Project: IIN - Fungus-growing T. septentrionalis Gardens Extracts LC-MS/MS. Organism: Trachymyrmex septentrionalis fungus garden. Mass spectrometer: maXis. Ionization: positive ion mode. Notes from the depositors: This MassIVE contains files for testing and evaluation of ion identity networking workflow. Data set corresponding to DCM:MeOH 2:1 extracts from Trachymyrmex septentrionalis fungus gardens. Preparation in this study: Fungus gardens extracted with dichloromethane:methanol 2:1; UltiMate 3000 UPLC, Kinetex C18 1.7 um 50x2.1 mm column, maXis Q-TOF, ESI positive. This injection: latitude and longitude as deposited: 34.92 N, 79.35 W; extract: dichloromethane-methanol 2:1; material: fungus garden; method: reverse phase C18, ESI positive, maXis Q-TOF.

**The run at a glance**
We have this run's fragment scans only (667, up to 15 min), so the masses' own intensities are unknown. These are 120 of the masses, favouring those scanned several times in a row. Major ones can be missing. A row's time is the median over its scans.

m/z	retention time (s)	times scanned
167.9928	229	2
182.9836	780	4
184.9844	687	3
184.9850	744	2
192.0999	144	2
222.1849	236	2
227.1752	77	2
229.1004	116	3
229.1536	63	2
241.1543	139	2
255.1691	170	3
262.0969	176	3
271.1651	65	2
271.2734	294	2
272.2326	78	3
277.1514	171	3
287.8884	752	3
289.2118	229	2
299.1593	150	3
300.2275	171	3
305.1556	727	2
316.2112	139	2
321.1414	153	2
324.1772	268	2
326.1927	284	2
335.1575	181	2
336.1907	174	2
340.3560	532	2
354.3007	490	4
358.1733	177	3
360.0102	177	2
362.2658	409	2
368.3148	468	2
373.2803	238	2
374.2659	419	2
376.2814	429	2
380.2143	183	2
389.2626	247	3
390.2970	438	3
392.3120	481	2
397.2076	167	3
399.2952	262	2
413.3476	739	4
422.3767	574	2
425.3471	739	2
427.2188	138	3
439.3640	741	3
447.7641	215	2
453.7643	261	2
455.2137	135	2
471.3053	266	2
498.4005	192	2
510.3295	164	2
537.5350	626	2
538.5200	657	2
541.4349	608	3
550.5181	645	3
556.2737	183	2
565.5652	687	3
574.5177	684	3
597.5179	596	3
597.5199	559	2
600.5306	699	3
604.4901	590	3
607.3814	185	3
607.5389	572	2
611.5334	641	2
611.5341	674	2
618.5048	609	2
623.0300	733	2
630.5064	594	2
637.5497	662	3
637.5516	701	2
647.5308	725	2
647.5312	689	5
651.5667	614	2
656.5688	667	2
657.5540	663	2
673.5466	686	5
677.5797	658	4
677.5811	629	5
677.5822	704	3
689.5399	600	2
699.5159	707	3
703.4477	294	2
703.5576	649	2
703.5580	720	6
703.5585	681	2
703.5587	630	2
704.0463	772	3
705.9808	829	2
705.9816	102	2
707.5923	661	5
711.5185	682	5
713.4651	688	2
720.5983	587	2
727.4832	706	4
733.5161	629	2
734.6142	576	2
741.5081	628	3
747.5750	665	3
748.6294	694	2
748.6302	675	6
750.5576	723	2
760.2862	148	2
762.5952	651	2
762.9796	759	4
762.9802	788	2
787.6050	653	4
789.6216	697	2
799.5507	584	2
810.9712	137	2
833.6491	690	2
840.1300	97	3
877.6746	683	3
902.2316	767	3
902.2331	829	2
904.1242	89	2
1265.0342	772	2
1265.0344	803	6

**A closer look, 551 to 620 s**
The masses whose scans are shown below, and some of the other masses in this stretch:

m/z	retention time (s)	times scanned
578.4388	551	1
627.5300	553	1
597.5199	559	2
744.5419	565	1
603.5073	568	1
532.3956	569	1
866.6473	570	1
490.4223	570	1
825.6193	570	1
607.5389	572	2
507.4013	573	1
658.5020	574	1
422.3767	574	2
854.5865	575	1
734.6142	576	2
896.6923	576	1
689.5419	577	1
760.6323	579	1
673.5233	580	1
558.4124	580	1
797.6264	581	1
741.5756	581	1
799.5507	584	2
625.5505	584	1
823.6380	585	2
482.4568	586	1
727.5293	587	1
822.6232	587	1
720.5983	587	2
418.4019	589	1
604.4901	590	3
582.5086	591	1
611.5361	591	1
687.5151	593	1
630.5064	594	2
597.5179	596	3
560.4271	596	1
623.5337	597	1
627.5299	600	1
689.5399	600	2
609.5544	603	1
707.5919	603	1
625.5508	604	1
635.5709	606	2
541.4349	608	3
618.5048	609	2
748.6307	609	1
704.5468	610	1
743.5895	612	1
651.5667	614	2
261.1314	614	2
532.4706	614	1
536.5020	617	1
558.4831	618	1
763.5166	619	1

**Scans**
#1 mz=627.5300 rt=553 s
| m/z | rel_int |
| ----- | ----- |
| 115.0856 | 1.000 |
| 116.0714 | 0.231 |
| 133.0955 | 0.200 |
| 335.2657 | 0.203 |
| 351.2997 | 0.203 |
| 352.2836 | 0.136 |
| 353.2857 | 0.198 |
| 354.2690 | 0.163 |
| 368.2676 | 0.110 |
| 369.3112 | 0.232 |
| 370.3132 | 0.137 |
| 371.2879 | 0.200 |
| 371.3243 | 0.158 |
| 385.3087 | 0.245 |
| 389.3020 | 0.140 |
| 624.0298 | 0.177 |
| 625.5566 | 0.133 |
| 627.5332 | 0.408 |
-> Tentative composition C36H71N2O6+. (p = 0.63).
Assigned peaks: 627.5332 C36H71N2O6+ precursor; 389.3020 C20H41N2O5+; 385.3087 C21H41N2O4+; 371.3243 C21H43N2O3+; 371.2879 C20H39N2O4+; 369.3112 C21H41N2O3+; 352.2836 C21H38NO3+; 351.2997 C21H39N2O2+; 116.0714 C5H10NO2+; 115.0856 C5H11N2O+

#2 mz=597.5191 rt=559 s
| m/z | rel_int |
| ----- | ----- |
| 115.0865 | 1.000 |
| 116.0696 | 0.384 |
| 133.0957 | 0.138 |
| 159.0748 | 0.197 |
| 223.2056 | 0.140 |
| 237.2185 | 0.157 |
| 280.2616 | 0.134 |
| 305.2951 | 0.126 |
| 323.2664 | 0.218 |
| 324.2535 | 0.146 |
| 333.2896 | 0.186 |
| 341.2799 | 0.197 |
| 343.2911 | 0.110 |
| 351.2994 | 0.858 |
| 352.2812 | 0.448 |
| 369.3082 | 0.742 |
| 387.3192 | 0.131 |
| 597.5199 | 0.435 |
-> Likely formula C35H68N2O5 ([M+H]+, ion C35H69N2O5+). (p = 0.94). Likely class: Carboxylic acids and derivatives.
Chance of each structure for C35H68N2O5 [M+H]+: CCCCCCCCCCCCCC(=O)OC(CCCCCCCCCCCCC)CC(=O)NC(CCCN)C(=O)O (in silico), p=16%; not listed, p=84%
Assigned peaks: 387.3192 C21H43N2O4+; 369.3082 C21H41N2O3+; 351.2994 C21H39N2O2+; 341.2799 C19H37N2O3+; 324.2535 C19H34NO3+; 323.2664 C19H35N2O2+; 305.2951 C20H37N2+; 280.2616 C18H34NO+; 223.2056 C15H27O+; 133.0957 C5H13N2O2+; 116.0696 C5H10NO2+; 115.0865 C5H11N2O+

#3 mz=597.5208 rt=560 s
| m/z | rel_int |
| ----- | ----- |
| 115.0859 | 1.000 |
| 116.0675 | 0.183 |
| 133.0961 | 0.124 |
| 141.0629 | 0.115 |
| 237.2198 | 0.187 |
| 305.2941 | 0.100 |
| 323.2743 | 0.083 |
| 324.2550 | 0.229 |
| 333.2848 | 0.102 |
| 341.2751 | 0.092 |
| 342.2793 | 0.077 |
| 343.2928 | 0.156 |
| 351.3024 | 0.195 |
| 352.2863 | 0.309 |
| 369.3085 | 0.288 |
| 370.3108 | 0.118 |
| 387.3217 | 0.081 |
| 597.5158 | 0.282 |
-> Likely formula C35H68N2O5 ([M+H]+, ion C35H69N2O5+). (p = 0.94). Likely class: Carboxylic acids and derivatives.
Chance of each structure for C35H68N2O5 [M+H]+: CCCCCCCCCCCCCC(=O)OC(CCCCCCCCCCCCC)CC(=O)NC(CCCN)C(=O)O (in silico), p=16%; not listed, p=84%
Assigned peaks: 597.5158 C35H69N2O5+ precursor; 387.3217 C21H43N2O4+; 369.3085 C21H41N2O3+; 352.2863 C21H38NO3+; 351.3024 C21H39N2O2+; 343.2928 C19H39N2O3+; 324.2550 C19H34NO3+; 323.2743 C24H35+; 305.2941 C20H37N2+; 237.2198 C16H29O+; 133.0961 C5H13N2O2+; 115.0859 C5H11N2O+

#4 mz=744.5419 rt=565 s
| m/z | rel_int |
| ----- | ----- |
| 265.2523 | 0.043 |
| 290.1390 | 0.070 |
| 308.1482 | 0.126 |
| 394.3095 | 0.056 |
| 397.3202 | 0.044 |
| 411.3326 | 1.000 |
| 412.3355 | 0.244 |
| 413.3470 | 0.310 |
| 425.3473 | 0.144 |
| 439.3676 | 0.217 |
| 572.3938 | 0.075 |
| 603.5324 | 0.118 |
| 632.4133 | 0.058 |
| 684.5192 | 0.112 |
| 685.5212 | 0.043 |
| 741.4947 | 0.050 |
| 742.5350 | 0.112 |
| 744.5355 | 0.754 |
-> Losses from the precursor: C2H4O2 to 684.5192. Formula candidates: C44H74NO8+, score 0.25.

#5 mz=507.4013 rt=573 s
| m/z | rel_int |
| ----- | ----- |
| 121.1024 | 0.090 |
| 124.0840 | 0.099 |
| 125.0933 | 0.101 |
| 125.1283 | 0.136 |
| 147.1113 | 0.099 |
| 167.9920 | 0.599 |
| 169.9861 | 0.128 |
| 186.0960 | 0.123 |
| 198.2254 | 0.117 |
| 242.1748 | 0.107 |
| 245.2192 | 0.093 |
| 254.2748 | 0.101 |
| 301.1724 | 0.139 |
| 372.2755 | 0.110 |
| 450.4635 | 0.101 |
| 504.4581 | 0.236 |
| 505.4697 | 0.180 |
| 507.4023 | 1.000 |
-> By mass alone: 147.1113 C6H15N2O2+, 121.1024 C9H13+.

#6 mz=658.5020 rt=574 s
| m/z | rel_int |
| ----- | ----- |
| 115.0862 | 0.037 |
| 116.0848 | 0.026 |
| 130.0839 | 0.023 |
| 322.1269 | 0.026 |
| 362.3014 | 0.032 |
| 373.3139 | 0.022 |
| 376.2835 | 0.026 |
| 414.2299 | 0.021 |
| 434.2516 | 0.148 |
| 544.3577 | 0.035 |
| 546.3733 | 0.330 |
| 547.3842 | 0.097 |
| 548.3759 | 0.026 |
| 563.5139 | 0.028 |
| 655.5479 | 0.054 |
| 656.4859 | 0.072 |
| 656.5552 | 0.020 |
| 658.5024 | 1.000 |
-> By mass alone: 115.0862 C5H11N2O+.

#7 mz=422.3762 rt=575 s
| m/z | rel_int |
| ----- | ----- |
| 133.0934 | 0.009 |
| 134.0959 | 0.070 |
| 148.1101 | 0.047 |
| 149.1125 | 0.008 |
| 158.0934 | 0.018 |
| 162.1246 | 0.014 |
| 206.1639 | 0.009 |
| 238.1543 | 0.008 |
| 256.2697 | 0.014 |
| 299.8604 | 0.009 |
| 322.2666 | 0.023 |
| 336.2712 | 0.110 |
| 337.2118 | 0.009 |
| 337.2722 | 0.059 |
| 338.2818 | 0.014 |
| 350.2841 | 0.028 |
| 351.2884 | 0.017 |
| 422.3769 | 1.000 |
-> Tentative composition C30H48N+. (p = 0.60). Likely class: Benzene and substituted derivatives.
Assigned peaks: 422.3769 C30H48N+ precursor; 350.2841 C25H36N+ loss of C5H12; 338.2818 C24H36N+ loss of C6H12; 336.2712 C24H34N+ loss of C6H14; 134.0959 C9H12N+

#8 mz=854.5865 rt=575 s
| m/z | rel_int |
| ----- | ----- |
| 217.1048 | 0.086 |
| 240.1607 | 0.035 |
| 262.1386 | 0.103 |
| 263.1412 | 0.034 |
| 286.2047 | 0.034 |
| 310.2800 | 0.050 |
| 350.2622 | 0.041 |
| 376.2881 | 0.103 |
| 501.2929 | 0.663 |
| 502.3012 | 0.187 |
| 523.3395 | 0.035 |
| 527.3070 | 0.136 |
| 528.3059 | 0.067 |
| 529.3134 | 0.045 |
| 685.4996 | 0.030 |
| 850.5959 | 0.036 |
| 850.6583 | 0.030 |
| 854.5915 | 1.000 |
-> Tentative composition C45H86NNaO10P+. (p = 0.58).
Assigned peaks: 854.5915 C45H86NNaO10P+ precursor; 240.1607 C13H22NO3+; 217.1048 C8H18NaO5+

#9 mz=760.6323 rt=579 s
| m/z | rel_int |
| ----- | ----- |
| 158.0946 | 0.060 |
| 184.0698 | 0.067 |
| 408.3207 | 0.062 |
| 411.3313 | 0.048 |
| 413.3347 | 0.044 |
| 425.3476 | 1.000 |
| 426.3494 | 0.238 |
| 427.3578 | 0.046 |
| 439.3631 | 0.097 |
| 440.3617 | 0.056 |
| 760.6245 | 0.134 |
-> Tentatively the lipid SM 37:2;O2 (C42H83N2O6P, [M+NH4]+). (p = 0.58).
Assigned peaks: 760.6245 C42H87N3O6P+ precursor; 439.3631 C22H52N2O4P+; 425.3476 C21H50N2O4P+; 411.3313 C20H48N2O4P+

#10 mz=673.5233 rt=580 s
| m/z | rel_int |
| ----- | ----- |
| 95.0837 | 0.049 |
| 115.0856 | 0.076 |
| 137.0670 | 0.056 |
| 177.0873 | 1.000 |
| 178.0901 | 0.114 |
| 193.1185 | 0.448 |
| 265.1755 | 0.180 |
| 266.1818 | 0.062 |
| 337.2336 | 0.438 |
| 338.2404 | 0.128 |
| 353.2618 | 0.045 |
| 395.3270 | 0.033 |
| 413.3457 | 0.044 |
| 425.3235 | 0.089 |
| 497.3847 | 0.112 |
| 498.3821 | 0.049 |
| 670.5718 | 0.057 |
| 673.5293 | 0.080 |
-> By mass alone: 115.0856 C5H11N2O+. Formula candidates: C35H75N2NaO6P+, score 0.08.

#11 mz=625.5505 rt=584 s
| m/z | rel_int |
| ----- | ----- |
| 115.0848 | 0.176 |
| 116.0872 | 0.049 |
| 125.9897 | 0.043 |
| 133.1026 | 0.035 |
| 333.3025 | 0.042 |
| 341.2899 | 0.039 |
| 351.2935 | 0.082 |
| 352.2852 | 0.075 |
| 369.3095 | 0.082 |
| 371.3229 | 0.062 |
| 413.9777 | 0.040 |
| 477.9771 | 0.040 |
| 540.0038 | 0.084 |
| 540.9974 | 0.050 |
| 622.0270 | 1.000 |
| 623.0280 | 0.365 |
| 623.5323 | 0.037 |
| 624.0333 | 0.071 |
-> Tentative composition C37H73N2O5+. Some main peaks are unassigned, so the spectrum may be mixed.

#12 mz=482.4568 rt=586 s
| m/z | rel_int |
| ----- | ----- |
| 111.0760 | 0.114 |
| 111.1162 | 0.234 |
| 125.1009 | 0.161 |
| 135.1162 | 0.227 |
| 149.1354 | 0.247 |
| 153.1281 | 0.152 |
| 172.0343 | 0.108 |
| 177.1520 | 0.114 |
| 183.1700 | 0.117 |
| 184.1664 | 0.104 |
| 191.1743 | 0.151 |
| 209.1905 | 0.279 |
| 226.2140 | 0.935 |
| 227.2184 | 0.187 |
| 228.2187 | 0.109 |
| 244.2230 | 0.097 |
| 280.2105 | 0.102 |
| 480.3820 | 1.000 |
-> By mass alone: 153.1281 C10H17O+, 111.1162 C8H15+.

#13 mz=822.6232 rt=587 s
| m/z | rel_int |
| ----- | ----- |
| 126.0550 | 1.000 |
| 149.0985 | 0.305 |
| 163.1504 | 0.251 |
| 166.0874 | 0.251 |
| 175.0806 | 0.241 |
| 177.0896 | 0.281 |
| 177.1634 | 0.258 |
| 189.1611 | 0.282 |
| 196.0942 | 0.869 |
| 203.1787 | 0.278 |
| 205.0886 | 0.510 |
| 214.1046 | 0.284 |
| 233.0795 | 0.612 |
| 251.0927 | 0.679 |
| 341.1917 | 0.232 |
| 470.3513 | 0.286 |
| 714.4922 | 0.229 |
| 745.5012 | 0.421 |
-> No annotation.

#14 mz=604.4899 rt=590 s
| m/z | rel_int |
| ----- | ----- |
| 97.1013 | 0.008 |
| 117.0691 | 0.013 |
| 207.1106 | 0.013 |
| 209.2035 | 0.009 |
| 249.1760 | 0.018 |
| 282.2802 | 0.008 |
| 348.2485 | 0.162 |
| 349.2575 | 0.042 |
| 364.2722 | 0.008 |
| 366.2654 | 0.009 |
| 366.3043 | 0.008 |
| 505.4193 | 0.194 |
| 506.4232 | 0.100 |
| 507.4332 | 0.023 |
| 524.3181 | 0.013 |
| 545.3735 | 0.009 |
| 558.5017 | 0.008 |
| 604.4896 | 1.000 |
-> Tentative composition C35H67NNaO5+. Another ion of the same compound would help confirm this. (p = 0.84).
Assigned peaks: 604.4896 C35H67NNaO5+ precursor; 506.4232 C31H56NO4+; 505.4193 C30H58NaO4+ loss of C5H9NO; 366.2654 C21H36NO4+; 348.2485 C19H35NNaO3+; 117.0691 C9H9+; 97.1013 C7H13+

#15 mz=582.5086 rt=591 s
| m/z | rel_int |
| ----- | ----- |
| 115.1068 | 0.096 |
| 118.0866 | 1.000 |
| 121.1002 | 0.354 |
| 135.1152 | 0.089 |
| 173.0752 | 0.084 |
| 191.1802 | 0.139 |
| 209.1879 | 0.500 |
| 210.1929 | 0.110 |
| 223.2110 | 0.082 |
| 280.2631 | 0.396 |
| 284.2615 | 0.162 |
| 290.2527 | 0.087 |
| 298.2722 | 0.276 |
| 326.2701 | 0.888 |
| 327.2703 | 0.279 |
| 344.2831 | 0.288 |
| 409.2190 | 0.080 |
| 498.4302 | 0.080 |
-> Tentative composition C35H68NO5+. (p = 0.86).
Assigned peaks: 498.4302 C33H56NO2+; 326.2701 C19H36NO3+; 298.2722 C18H36NO2+; 280.2631 C18H34NO+; 191.1802 C14H23+; 121.1002 C9H13+

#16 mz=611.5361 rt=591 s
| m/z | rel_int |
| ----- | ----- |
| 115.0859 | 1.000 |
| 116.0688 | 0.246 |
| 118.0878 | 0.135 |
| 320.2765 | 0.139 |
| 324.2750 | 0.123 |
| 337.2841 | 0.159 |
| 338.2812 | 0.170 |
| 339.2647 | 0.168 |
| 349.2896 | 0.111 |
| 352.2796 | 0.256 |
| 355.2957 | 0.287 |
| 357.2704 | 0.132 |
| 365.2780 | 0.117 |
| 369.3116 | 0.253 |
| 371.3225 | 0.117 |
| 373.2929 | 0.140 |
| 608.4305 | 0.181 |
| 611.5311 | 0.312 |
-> Tentative composition C36H71N2O5+. (p = 0.60).
Chance of each structure for C36H70N2O5 [M+H]+: CCCCCCCCCCCCCCCC(=O)OC(CCCCCCC)CCCCCCC(=O)NC(CCCN)C(=O)O, p=14%; not listed, p=86%
Assigned peaks: 611.5311 C36H71N2O5+ precursor; 373.2929 C21H41O5+; 369.3116 C21H41N2O3+; 355.2957 C20H39N2O3+; 339.2647 C19H35N2O3+; 337.2841 C20H37N2O2+; 115.0859 C5H11N2O+

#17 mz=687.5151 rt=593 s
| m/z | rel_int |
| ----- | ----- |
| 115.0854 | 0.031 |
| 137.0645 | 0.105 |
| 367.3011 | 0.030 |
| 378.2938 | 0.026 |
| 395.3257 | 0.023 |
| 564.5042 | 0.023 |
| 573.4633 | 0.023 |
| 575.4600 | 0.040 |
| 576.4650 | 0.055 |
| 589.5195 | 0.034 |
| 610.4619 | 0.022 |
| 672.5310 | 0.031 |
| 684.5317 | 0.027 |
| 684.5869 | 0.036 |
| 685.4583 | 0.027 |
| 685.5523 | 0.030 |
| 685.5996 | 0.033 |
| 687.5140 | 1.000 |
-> By mass alone: 115.0854 C5H11N2O+.

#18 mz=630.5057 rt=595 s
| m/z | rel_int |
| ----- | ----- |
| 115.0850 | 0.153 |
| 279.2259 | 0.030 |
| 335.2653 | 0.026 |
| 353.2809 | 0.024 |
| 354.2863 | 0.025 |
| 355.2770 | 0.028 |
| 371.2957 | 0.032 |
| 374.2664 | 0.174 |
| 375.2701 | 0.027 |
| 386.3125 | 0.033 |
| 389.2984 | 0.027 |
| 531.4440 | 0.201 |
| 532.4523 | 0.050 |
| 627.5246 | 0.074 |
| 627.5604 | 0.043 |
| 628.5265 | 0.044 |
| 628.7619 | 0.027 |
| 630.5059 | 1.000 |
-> Tentative composition C37H69NNaO5+.

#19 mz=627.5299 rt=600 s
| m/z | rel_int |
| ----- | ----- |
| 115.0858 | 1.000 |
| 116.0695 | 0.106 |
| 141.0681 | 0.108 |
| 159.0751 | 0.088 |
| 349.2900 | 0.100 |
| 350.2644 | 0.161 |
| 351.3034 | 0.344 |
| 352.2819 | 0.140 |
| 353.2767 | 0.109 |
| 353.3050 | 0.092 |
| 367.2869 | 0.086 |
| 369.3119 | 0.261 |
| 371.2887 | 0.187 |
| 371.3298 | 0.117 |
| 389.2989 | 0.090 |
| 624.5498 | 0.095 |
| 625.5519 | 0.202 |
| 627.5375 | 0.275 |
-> Tentative composition C36H71N2O6+. (p = 0.58).
Assigned peaks: 627.5375 C36H71N2O6+ precursor; 389.2989 C20H41N2O5+; 371.3298 C21H43N2O3+; 371.2887 C20H39N2O4+; 369.3119 C21H41N2O3+; 367.2869 C22H39O4+; 353.2767 C20H37N2O3+; 352.2819 C21H38NO3+; 351.3034 C21H39N2O2+; 159.0751 C6H11N2O3+; 116.0695 C5H10NO2+; 115.0858 C5H11N2O+

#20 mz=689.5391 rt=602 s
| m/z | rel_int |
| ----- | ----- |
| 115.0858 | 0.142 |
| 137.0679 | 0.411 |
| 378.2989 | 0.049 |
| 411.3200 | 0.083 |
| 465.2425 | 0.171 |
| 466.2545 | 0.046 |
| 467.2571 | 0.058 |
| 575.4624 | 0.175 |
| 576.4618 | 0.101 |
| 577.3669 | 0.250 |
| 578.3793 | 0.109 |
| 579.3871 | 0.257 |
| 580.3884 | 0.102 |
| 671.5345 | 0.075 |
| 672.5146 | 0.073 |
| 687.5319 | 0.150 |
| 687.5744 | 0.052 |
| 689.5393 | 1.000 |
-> Losses from the precursor: NH3 to 672.5146. By mass alone: 115.0858 C5H11N2O+.

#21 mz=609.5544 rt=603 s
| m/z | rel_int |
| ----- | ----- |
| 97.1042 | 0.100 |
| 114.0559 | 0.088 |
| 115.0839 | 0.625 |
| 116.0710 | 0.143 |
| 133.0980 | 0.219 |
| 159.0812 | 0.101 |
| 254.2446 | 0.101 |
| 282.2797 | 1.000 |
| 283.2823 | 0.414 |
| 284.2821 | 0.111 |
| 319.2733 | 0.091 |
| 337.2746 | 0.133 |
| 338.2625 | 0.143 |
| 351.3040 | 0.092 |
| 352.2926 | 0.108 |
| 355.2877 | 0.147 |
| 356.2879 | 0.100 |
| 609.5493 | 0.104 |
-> Tentative composition C37H73N2O4+.

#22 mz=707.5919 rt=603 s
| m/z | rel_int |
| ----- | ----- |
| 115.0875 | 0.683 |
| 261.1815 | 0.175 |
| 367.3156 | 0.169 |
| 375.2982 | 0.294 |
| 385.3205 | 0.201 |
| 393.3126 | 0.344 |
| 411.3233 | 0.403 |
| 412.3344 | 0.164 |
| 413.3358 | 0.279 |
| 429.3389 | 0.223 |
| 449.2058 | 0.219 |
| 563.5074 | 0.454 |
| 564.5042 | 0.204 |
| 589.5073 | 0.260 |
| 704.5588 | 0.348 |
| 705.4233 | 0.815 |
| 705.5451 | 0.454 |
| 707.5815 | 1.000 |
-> By mass alone: 115.0875 C5H11N2O+.

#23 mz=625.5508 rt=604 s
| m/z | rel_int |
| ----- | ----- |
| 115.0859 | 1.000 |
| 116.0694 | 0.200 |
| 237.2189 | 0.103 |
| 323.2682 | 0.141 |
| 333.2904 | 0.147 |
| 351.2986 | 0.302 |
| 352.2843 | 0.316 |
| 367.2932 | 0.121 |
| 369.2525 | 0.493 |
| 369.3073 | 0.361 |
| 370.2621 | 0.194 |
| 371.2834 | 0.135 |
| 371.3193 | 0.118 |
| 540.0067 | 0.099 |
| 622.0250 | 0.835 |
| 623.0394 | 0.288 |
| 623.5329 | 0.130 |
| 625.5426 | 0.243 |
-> [M+H]+ of C37H72N2O5; a weak lead is CCCCCCCCCCCCCCCC(=O)OC(CCCCCCCCCCCCC)CC(=O)NC(CCCN)C(=O)O or something close to it. (p = 0.52). Likely class: Carboxylic acids and derivatives.
Chance of each structure for C37H72N2O5 [M+H]+: CCCCCCCCCCCCCCCC(=O)OC(CCCCCCCCCCCCC)CC(=O)NC(CCCN)C(=O)O, p=20%; CCCCCCCCCCCCCCCC(=O)OC(CCCCCCCC)CCCCCCC(=O)NC(CCCN)C(=O)O, p=11%; not listed, p=69%
Assigned peaks: 367.2932 C21H39N2O3+; 352.2843 C21H38NO3+; 351.2986 C21H39N2O2+; 333.2904 C21H37N2O+; 323.2682 C19H35N2O2+; 116.0694 C5H10NO2+; 115.0859 C5H11N2O+

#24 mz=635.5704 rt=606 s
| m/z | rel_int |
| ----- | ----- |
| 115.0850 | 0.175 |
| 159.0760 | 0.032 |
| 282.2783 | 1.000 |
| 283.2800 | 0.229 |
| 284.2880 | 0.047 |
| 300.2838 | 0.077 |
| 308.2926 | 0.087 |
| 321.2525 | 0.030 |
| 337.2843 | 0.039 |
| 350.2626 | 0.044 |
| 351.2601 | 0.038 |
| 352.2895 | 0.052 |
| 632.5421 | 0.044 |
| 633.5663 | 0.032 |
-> Tentative composition C39H75N2O4+. (p = 0.58).
Assigned peaks: 308.2926 C20H38NO+; 282.2783 C18H36NO+

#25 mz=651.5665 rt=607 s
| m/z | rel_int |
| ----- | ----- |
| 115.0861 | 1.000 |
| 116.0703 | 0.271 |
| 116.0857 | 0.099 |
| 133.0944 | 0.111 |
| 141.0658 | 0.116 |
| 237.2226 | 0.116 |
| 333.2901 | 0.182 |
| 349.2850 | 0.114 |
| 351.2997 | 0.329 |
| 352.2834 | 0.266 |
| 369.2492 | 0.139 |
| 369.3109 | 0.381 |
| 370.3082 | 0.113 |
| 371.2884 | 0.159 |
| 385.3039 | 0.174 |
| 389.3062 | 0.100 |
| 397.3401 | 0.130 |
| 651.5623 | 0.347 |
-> Tentative composition C39H75N2O5+. (p = 0.63). Likely class: Carboxylic acids and derivatives.
Chance of each structure for C39H74N2O5 [M+H]+: CCCCCCCCC=CCCCCCCCC(=O)OC(CCCCCCCC)CCCCCCC(=O)NC(CCCN)C(=O)O, p=19%; CCCCCCC=CCCCCCCCC(=O)OC(CCCCCCCCC)CCCCCCCC(=O)NC(CCCN)C(=O)O, p=8%; CCCCCCCCC=CCCCC(CCCCCCCC(=O)NC(CCCN)C(=O)O)OC(=O)CCCCCCCCCCC, p=3%; not listed, p=70%
Assigned peaks: 651.5623 C39H75N2O5+ precursor; 397.3401 C23H45N2O3+; 385.3039 C21H41N2O4+; 371.2884 C20H39N2O4+; 369.3109 C21H41N2O3+; 352.2834 C21H38NO3+; 351.2997 C21H39N2O2+; 349.2850 C21H37N2O2+; 333.2901 C21H37N2O+; 237.2226 C16H29O+; 141.0658 C6H9N2O2+; 116.0703 C5H10NO2+; 115.0861 C5H11N2O+

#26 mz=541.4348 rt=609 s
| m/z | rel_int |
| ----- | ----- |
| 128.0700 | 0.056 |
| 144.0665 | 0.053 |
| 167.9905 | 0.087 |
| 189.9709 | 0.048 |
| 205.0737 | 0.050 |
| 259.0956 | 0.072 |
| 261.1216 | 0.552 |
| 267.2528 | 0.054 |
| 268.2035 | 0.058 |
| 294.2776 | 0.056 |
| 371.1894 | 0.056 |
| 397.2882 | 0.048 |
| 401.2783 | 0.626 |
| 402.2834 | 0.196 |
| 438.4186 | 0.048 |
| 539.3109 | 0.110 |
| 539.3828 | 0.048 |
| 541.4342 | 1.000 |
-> Tentative composition C30H63NaO4P+. Another ion of the same compound would help confirm this. (p = 0.73).
Assigned peaks: 541.4342 C30H63NaO4P+ precursor; 401.2783 C20H43NaO4P+ loss of C10H20; 261.1216 C10H23NaO4P+

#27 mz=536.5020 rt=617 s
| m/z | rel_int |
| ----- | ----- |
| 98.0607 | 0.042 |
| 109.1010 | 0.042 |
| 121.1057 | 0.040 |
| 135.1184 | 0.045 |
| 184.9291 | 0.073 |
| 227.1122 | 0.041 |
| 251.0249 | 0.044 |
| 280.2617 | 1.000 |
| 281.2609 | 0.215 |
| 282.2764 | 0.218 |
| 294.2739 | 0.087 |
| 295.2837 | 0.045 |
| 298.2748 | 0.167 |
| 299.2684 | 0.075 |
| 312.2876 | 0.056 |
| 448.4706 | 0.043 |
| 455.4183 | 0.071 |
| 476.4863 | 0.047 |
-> Likely formula C34H65NO3 ([M+H]+, ion C34H66NO3+). (p = 0.92).
Assigned peaks: 476.4863 C32H62NO+ loss of C2H4O2; 312.2876 C19H38NO2+; 298.2748 C18H36NO2+; 280.2617 C18H34NO+; 109.1010 C8H13+; 98.0607 C5H8NO+

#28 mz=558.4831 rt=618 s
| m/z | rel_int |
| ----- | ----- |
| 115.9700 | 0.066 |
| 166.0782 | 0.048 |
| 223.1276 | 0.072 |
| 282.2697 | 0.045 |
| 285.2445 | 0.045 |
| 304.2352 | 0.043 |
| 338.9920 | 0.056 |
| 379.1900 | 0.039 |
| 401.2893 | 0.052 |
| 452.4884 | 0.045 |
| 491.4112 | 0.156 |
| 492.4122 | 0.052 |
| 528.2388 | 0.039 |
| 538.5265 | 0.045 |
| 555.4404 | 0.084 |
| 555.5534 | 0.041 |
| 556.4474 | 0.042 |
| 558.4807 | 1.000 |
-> Elutes with scan 27, and together they fit one molecule, C34H65NO3, as [M+H]+ there and [M+Na]+ here. So this ion is probably C34H65NNaO3+.

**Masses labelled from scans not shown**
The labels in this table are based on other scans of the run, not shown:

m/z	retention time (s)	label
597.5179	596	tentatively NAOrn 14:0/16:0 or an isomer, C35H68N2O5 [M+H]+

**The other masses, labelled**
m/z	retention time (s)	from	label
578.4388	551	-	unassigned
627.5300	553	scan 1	tentatively C36H71N2O6+
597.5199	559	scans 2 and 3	probably C35H68N2O5 [M+H]+
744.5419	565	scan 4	unassigned
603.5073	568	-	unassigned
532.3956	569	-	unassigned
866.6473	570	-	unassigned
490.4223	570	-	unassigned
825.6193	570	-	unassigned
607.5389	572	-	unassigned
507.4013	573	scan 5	unassigned
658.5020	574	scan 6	unassigned
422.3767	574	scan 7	tentatively C30H48N+
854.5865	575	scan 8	tentatively C45H86NNaO10P+
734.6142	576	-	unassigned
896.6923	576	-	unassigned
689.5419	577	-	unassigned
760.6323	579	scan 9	tentatively SM 37:2;O2, C42H83N2O6P [M+NH4]+
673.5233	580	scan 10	unassigned
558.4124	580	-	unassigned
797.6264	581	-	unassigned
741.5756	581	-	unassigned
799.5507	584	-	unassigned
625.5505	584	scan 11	tentatively C37H73N2O5+ (the spectrum may be mixed)
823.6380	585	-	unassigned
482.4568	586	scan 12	unassigned
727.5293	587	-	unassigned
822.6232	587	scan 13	unassigned
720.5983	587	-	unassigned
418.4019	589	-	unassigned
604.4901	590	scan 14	tentatively C35H67NNaO5+
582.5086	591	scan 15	tentatively C35H68NO5+
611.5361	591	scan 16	tentatively C36H71N2O5+
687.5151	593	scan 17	unassigned
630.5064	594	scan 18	tentatively C37H69NNaO5+
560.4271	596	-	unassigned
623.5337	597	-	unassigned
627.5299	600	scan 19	tentatively C36H71N2O6+
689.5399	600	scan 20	unassigned
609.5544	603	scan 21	tentatively C37H73N2O4+
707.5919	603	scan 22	unassigned
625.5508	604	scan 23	tentatively CCCCCCCCCCCCCCCC(=O)OC(CCCCCCCCCCCCC)CC(=O)NC(CCCN)C(=O)O or an isomer, C37H72N2O5 [M+H]+
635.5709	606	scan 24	tentatively C39H75N2O4+
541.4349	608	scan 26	tentatively C30H63NaO4P+
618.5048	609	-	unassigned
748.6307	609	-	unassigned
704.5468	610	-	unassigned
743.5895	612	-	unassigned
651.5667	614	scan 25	tentatively C39H75N2O5+
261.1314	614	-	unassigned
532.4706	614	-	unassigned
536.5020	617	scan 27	probably C34H65NO3 [M+H]+
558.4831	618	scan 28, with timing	probably [M+Na]+ of the molecule that gives 536.5020 (C34H65NO3)
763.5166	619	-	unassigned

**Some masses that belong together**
- At 617 s, 2 masses probably come from one molecule, C34H65NO3: 536.5020 [M+H]+ and 558.4831 [M+Na]+.